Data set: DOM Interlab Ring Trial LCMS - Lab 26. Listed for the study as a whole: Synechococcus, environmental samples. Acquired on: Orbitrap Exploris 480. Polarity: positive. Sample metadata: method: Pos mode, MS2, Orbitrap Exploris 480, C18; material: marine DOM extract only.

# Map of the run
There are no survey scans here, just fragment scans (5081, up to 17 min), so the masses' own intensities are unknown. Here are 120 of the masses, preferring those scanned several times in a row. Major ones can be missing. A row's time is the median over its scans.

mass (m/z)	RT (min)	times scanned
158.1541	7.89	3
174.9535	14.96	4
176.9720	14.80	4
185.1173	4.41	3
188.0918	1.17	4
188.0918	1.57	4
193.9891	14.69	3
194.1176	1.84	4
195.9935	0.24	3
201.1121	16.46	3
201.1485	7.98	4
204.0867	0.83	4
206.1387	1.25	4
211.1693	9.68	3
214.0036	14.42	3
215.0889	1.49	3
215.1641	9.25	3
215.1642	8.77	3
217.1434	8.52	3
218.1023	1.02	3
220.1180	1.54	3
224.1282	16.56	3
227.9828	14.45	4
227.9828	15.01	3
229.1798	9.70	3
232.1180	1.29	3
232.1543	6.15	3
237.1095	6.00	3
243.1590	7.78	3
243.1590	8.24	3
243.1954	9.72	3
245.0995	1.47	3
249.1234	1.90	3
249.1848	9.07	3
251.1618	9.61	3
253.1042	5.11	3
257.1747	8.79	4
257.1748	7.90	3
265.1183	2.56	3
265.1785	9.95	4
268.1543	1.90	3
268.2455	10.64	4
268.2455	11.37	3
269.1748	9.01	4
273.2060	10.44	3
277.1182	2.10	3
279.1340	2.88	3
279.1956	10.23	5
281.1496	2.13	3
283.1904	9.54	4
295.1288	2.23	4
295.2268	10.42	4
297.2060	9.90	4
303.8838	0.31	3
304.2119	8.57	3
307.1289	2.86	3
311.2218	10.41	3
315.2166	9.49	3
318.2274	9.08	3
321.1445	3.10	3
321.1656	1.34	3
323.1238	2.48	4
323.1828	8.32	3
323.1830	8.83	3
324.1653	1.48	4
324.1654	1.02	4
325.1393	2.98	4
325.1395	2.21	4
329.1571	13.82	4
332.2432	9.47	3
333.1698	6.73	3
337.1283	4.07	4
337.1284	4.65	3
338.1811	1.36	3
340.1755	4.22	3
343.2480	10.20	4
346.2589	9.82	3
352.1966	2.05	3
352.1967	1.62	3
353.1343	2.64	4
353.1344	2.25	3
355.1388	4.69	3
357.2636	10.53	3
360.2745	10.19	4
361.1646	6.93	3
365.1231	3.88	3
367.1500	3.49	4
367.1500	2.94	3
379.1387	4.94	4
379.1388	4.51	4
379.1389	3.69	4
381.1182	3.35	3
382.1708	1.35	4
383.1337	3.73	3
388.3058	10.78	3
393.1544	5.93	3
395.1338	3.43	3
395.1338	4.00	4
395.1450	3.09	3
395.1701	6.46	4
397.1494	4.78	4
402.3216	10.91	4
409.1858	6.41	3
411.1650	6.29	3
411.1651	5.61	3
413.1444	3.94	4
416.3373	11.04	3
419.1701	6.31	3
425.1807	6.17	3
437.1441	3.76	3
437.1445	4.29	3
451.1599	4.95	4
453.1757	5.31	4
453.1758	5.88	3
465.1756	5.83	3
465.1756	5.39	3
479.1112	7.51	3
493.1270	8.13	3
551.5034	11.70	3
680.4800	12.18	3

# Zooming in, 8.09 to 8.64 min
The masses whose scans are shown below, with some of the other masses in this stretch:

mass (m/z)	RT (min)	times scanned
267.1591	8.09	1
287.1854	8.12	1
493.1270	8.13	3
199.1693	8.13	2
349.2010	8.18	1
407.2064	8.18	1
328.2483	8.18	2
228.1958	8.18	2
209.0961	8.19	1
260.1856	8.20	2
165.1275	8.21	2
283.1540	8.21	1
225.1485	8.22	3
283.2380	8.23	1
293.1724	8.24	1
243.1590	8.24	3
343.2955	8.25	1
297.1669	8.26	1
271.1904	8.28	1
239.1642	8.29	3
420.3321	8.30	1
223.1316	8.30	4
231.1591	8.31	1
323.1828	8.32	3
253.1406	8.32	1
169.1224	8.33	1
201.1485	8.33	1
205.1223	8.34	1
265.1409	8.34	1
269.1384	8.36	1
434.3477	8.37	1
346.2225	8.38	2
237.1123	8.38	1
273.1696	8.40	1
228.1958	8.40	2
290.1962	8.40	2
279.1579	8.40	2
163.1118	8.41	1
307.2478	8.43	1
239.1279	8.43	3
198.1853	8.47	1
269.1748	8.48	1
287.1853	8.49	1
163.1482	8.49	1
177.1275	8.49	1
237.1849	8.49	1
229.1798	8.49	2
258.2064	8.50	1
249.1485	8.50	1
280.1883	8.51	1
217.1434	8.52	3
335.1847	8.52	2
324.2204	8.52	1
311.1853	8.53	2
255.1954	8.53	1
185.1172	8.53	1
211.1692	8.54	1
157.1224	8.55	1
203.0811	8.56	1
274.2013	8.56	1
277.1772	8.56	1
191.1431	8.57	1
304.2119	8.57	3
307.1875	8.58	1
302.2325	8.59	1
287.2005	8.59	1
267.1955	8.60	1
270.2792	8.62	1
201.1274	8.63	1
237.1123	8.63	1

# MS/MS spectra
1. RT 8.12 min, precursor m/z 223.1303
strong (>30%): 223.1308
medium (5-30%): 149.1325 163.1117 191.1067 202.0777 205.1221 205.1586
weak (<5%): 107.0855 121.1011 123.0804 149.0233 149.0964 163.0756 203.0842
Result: Composition C11H20NaO3+; not identified further. This ion alone may not settle the call.

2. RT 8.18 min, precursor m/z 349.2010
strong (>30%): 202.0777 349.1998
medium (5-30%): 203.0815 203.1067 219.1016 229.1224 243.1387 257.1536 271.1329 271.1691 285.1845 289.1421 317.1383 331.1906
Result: C20H29O5+; most likely C20H28O5 as [M+H]+. No structure assigned.

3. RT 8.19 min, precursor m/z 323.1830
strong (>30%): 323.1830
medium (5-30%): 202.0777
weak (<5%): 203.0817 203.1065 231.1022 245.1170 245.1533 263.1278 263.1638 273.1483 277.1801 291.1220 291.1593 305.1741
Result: Unknown.

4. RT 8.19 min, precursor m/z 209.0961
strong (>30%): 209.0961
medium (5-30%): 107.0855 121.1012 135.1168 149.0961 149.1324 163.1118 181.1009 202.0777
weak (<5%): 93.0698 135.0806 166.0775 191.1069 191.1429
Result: Best ion formula, uncertain: C15H13O+.

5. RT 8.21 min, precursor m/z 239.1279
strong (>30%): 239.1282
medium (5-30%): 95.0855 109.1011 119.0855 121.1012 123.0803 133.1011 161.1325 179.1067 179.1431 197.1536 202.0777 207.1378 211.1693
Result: Best ion formula, uncertain: C13H19O4+.

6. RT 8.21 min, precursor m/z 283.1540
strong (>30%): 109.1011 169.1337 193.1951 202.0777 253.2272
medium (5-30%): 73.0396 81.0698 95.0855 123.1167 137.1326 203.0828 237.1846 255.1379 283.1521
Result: Best ion formula, uncertain: C15H23O5+.

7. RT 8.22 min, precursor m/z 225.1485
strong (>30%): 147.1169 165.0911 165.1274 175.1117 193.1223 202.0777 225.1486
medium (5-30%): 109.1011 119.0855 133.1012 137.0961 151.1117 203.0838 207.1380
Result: C13H21O3+; most likely C13H20O3 as [M+H]+. No structure assigned.

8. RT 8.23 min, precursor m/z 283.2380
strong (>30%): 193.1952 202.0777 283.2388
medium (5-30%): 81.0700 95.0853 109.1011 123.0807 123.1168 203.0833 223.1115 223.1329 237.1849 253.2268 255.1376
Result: Losses from the precursor: CH2O to 253.2268. By mass alone: 123.1168 C9H15+, 109.1011 C8H13+, 95.0853 C7H11+, 81.0700 C6H9+.

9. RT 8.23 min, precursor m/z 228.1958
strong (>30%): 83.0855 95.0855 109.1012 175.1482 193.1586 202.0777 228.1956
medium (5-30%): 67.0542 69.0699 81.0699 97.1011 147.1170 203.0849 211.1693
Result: Composition C13H26NO2+; not identified further.

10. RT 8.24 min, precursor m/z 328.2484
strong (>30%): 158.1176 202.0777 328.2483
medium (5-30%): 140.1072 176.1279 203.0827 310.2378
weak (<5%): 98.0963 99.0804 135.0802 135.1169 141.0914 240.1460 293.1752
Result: Composition C18H34NO4+; not identified further.

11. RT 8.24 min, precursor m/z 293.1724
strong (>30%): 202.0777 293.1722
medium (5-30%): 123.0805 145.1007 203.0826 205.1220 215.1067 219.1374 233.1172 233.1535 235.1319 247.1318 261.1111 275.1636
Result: Composition C15H26NaO4+; not identified further. This ion alone may not settle the call.

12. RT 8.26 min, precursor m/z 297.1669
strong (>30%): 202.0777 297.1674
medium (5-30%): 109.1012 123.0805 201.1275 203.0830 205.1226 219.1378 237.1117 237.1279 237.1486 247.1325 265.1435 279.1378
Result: Likely calcium adduct ion: CaC14H29N2S+.

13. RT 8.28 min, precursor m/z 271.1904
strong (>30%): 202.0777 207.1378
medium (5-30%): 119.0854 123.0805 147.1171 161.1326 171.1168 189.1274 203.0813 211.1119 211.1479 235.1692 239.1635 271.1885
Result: Composition C15H27O4+; not identified further. This ion alone may not settle the call.

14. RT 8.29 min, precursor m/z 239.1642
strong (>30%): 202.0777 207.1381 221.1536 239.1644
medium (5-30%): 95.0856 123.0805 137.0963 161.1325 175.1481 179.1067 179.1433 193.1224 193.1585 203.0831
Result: Composition C14H23O3+; not identified further.

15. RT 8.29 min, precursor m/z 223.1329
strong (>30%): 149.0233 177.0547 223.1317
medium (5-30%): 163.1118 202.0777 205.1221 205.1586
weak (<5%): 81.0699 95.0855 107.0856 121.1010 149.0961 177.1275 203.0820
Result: C13H19O3+; most likely C13H18O3 as [M+H]+. No structure assigned. Some main peaks are unassigned, so the spectrum may be mixed.

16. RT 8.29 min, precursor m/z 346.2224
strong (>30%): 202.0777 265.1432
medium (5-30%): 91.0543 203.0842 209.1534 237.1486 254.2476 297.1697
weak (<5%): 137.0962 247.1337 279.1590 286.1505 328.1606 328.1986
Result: Composition C17H32NO6+; not identified further. A better scan would help confirm this.

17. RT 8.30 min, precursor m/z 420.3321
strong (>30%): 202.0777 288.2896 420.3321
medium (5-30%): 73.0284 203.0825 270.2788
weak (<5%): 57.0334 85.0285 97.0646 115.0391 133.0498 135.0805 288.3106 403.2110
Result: Losses from the precursor: C5H8O4 to 288.2896. By mass alone: 73.0284 C3H5O2+.

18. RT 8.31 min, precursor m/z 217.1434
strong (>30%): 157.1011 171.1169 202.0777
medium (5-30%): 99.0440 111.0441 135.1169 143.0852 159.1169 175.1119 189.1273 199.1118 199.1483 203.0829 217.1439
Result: Best ion formula, uncertain: C11H21O4+. This spectrum alone may not be enough to confirm it.

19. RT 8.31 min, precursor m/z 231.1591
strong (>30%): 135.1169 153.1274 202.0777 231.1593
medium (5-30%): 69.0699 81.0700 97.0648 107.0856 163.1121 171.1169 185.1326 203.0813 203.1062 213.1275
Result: Composition C12H23O4+; not identified further.

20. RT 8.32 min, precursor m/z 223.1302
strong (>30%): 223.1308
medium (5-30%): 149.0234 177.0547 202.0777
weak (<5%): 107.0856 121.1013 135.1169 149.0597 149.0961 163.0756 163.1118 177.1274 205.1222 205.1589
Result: Composition C11H20NaO3+; not identified further. This ion alone may not settle the call.

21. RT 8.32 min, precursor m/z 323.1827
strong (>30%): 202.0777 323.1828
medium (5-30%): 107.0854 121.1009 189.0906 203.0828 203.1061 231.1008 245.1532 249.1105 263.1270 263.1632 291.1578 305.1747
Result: By mass alone: 121.1009 C9H13+, 107.0854 C8H11+.

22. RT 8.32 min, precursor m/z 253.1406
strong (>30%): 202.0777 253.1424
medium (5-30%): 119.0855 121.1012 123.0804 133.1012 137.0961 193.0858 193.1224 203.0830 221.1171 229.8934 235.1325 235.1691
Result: Composition C12H22NaO4+; not identified further. This ion alone may not settle the call.

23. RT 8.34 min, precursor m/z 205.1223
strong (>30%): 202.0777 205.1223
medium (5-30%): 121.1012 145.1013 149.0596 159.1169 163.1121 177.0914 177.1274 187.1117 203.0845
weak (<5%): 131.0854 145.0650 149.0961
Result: Composition C13H17O2+; not identified further.

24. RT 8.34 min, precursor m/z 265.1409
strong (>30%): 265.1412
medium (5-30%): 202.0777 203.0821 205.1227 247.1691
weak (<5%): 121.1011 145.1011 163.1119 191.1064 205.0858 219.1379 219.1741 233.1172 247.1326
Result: Best ion formula, uncertain: C13H22NaO4+. This ion alone may not settle the call.

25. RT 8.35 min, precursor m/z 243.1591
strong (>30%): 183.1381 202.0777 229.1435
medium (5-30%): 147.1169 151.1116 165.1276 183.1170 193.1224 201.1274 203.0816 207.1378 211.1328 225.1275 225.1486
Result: C13H23O4+; most likely C13H22O4 as [M+H]+. No structure assigned.

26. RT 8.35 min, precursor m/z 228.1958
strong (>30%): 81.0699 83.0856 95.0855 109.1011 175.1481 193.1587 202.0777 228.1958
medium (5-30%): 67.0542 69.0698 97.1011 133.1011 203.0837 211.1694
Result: Composition C13H26NO2+; not identified further.

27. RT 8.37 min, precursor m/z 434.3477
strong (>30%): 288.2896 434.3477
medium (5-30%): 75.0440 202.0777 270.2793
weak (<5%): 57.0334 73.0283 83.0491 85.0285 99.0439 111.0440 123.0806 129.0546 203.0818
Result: Composition C23H48NO6+; not identified further. A better scan would help confirm this.

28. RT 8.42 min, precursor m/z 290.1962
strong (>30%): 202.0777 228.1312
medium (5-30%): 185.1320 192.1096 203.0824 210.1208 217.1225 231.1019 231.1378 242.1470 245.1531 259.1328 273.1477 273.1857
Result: Best ion formula, uncertain: C14H28NO5+. Some main peaks are unassigned, so the spectrum may be mixed.

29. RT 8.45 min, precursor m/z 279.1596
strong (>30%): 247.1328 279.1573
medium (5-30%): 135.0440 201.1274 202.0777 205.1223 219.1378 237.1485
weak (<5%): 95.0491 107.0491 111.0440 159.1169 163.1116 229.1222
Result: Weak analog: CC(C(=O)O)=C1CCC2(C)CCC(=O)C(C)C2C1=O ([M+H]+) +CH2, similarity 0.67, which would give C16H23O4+. Candidate ion formulas, none certain: C16H23O4+, score 0.79. The first would be C16H22O4 as [M+H]+. Losses from the precursor: CH4O to 247.1328, C2H4O2 to 219.1378.

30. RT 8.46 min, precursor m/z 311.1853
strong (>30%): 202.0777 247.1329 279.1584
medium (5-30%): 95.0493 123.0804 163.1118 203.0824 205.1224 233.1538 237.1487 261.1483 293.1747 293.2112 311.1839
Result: C17H27O5+; most likely C17H26O5 as [M+H]+. No structure assigned.

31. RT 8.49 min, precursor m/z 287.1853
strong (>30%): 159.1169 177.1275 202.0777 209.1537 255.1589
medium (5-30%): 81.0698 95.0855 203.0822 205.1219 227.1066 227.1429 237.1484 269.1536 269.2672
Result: Best ion formula, uncertain: C15H27O5+.

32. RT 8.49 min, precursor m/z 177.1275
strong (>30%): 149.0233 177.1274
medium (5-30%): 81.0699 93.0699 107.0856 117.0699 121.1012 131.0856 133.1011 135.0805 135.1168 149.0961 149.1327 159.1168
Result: Composition C12H17O+; not identified further.

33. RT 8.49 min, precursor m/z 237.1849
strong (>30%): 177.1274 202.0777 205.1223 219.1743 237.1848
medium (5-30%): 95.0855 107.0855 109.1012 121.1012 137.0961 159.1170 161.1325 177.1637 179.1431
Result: Composition C15H25O2+; not identified further.

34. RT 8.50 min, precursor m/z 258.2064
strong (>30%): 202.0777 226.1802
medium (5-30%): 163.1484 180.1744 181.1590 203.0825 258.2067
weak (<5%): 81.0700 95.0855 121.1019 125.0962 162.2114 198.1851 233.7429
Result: C14H28NO3+; most likely C14H27NO3 as [M+H]+. No structure assigned. Class: Fatty Acyls. A better scan would help confirm this.

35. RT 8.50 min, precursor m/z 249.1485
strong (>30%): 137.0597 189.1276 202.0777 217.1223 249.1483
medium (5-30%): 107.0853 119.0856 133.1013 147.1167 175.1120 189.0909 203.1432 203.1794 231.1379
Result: C15H21O3+; most likely C15H20O3 as [M+H]+. No structure assigned.

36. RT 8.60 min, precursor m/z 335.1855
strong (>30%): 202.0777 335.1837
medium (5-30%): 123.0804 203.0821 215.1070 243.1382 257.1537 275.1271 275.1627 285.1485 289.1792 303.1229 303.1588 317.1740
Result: Composition C19H27O5+; not identified further. A better scan would help confirm this.

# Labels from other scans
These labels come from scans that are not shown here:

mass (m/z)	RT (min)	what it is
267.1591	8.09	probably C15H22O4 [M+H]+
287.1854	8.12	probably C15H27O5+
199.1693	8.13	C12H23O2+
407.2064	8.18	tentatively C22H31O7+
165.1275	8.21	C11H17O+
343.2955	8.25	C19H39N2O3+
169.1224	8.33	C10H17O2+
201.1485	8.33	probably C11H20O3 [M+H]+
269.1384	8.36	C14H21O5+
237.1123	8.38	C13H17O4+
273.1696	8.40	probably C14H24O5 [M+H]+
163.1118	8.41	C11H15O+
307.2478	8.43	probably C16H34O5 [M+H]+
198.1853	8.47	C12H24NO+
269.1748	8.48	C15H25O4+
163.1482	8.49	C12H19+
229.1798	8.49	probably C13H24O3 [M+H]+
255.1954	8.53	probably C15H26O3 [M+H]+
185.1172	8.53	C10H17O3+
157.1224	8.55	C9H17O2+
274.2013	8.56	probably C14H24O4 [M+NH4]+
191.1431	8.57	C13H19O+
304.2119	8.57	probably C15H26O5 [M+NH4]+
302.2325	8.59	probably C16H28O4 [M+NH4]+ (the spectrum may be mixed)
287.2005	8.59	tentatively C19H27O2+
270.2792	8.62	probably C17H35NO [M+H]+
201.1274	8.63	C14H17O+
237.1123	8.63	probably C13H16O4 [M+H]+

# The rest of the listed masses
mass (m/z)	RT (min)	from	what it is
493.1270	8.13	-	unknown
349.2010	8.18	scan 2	probably C20H28O5 [M+H]+
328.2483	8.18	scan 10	probably C18H34NO4+
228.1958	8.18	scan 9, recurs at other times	C13H26NO2+ (perhaps background, or a peak's tail)
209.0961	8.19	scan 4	tentatively C15H13O+
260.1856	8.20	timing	probably [M+NH4]+ of the molecule that gives 243.1590 (C13H22O4)
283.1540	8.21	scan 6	tentatively C15H23O5+
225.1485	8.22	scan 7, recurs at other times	probably C13H20O3 [M+H]+ (perhaps background, or a peak's tail)
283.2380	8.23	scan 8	unknown
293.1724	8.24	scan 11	probably C15H26NaO4+
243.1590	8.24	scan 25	probably C13H22O4 [M+H]+
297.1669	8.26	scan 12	probably a calcium adduct ion
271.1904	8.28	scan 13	probably C15H27O4+
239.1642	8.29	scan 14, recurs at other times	C14H23O3+ (perhaps background, or a peak's tail)
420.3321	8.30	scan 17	unknown
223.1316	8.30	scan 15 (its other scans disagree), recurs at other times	probably C13H18O3 [M+H]+ (the spectrum may be mixed) (perhaps background, or a peak's tail)
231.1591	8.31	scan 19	C12H23O4+
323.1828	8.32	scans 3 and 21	unknown
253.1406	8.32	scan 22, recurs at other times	probably C12H22NaO4+ (perhaps background, or a peak's tail)
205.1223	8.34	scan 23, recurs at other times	C13H17O2+ (perhaps background, or a peak's tail)
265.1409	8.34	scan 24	tentatively C13H22NaO4+
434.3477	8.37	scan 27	probably C23H48NO6+
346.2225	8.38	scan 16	probably C17H32NO6+
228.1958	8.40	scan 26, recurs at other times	C13H26NO2+ (perhaps background, or a peak's tail)
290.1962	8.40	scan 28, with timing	probably [M+NH4]+ of the molecule that gives 273.1696 (C14H24O5)
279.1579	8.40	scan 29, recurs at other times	unknown (perhaps background, or a peak's tail)
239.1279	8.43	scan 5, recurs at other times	tentatively C13H19O4+ (perhaps background, or a peak's tail)
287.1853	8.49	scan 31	tentatively C15H27O5+
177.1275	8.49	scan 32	C12H17O+
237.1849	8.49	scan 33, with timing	probably [M+H-H2O]+ of the molecule that gives 255.1954 (C15H26O3)
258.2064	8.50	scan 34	probably C14H27NO3 [M+H]+
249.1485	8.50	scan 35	probably C15H20O3 [M+H]+
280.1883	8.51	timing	probably [M+Na]+ of the molecule that gives 258.2064 (C14H27NO3)
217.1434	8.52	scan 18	tentatively C11H21O4+
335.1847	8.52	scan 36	probably C19H27O5+
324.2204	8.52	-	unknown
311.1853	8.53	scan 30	probably C17H26O5 [M+H]+
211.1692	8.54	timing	probably [M+H-H2O]+ of the molecule that gives 229.1798 (C13H24O3)
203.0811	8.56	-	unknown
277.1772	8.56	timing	probably [M+Na]+ of the molecule that gives 255.1954 (C15H26O3)
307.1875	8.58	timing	probably [M+Na]+ of the molecule that gives 302.2325 (C16H28O4)
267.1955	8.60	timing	probably [M+H-H2O]+ of the molecule that gives 302.2325 (C16H28O4)

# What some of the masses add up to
- At 8.24 min, 2 masses probably come from one molecule, C13H22O4: 243.1590 [M+H]+ and 260.1856 [M+NH4]+.
- At 8.40 min, 2 masses probably come from one molecule, C14H24O5: 273.1696 [M+H]+ and 290.1962 [M+NH4]+.
- At 8.49 min, 2 masses probably come from one molecule, C13H24O3: 229.1798 [M+H]+ and 211.1692 [M+H-H2O]+.
- At 8.50 min, 2 masses probably come from one molecule, C14H27NO3: 258.2064 [M+H]+ and 280.1883 [M+Na]+.
- At 8.53 min, 3 masses probably come from one molecule, C15H26O3: 255.1954 [M+H]+, 277.1772 [M+Na]+ and 237.1849 [M+H-H2O]+.
- At 8.59 min, 3 masses probably come from one molecule, C16H28O4: 302.2325 [M+NH4]+, 307.1875 [M+Na]+ and 267.1955 [M+H-H2O]+.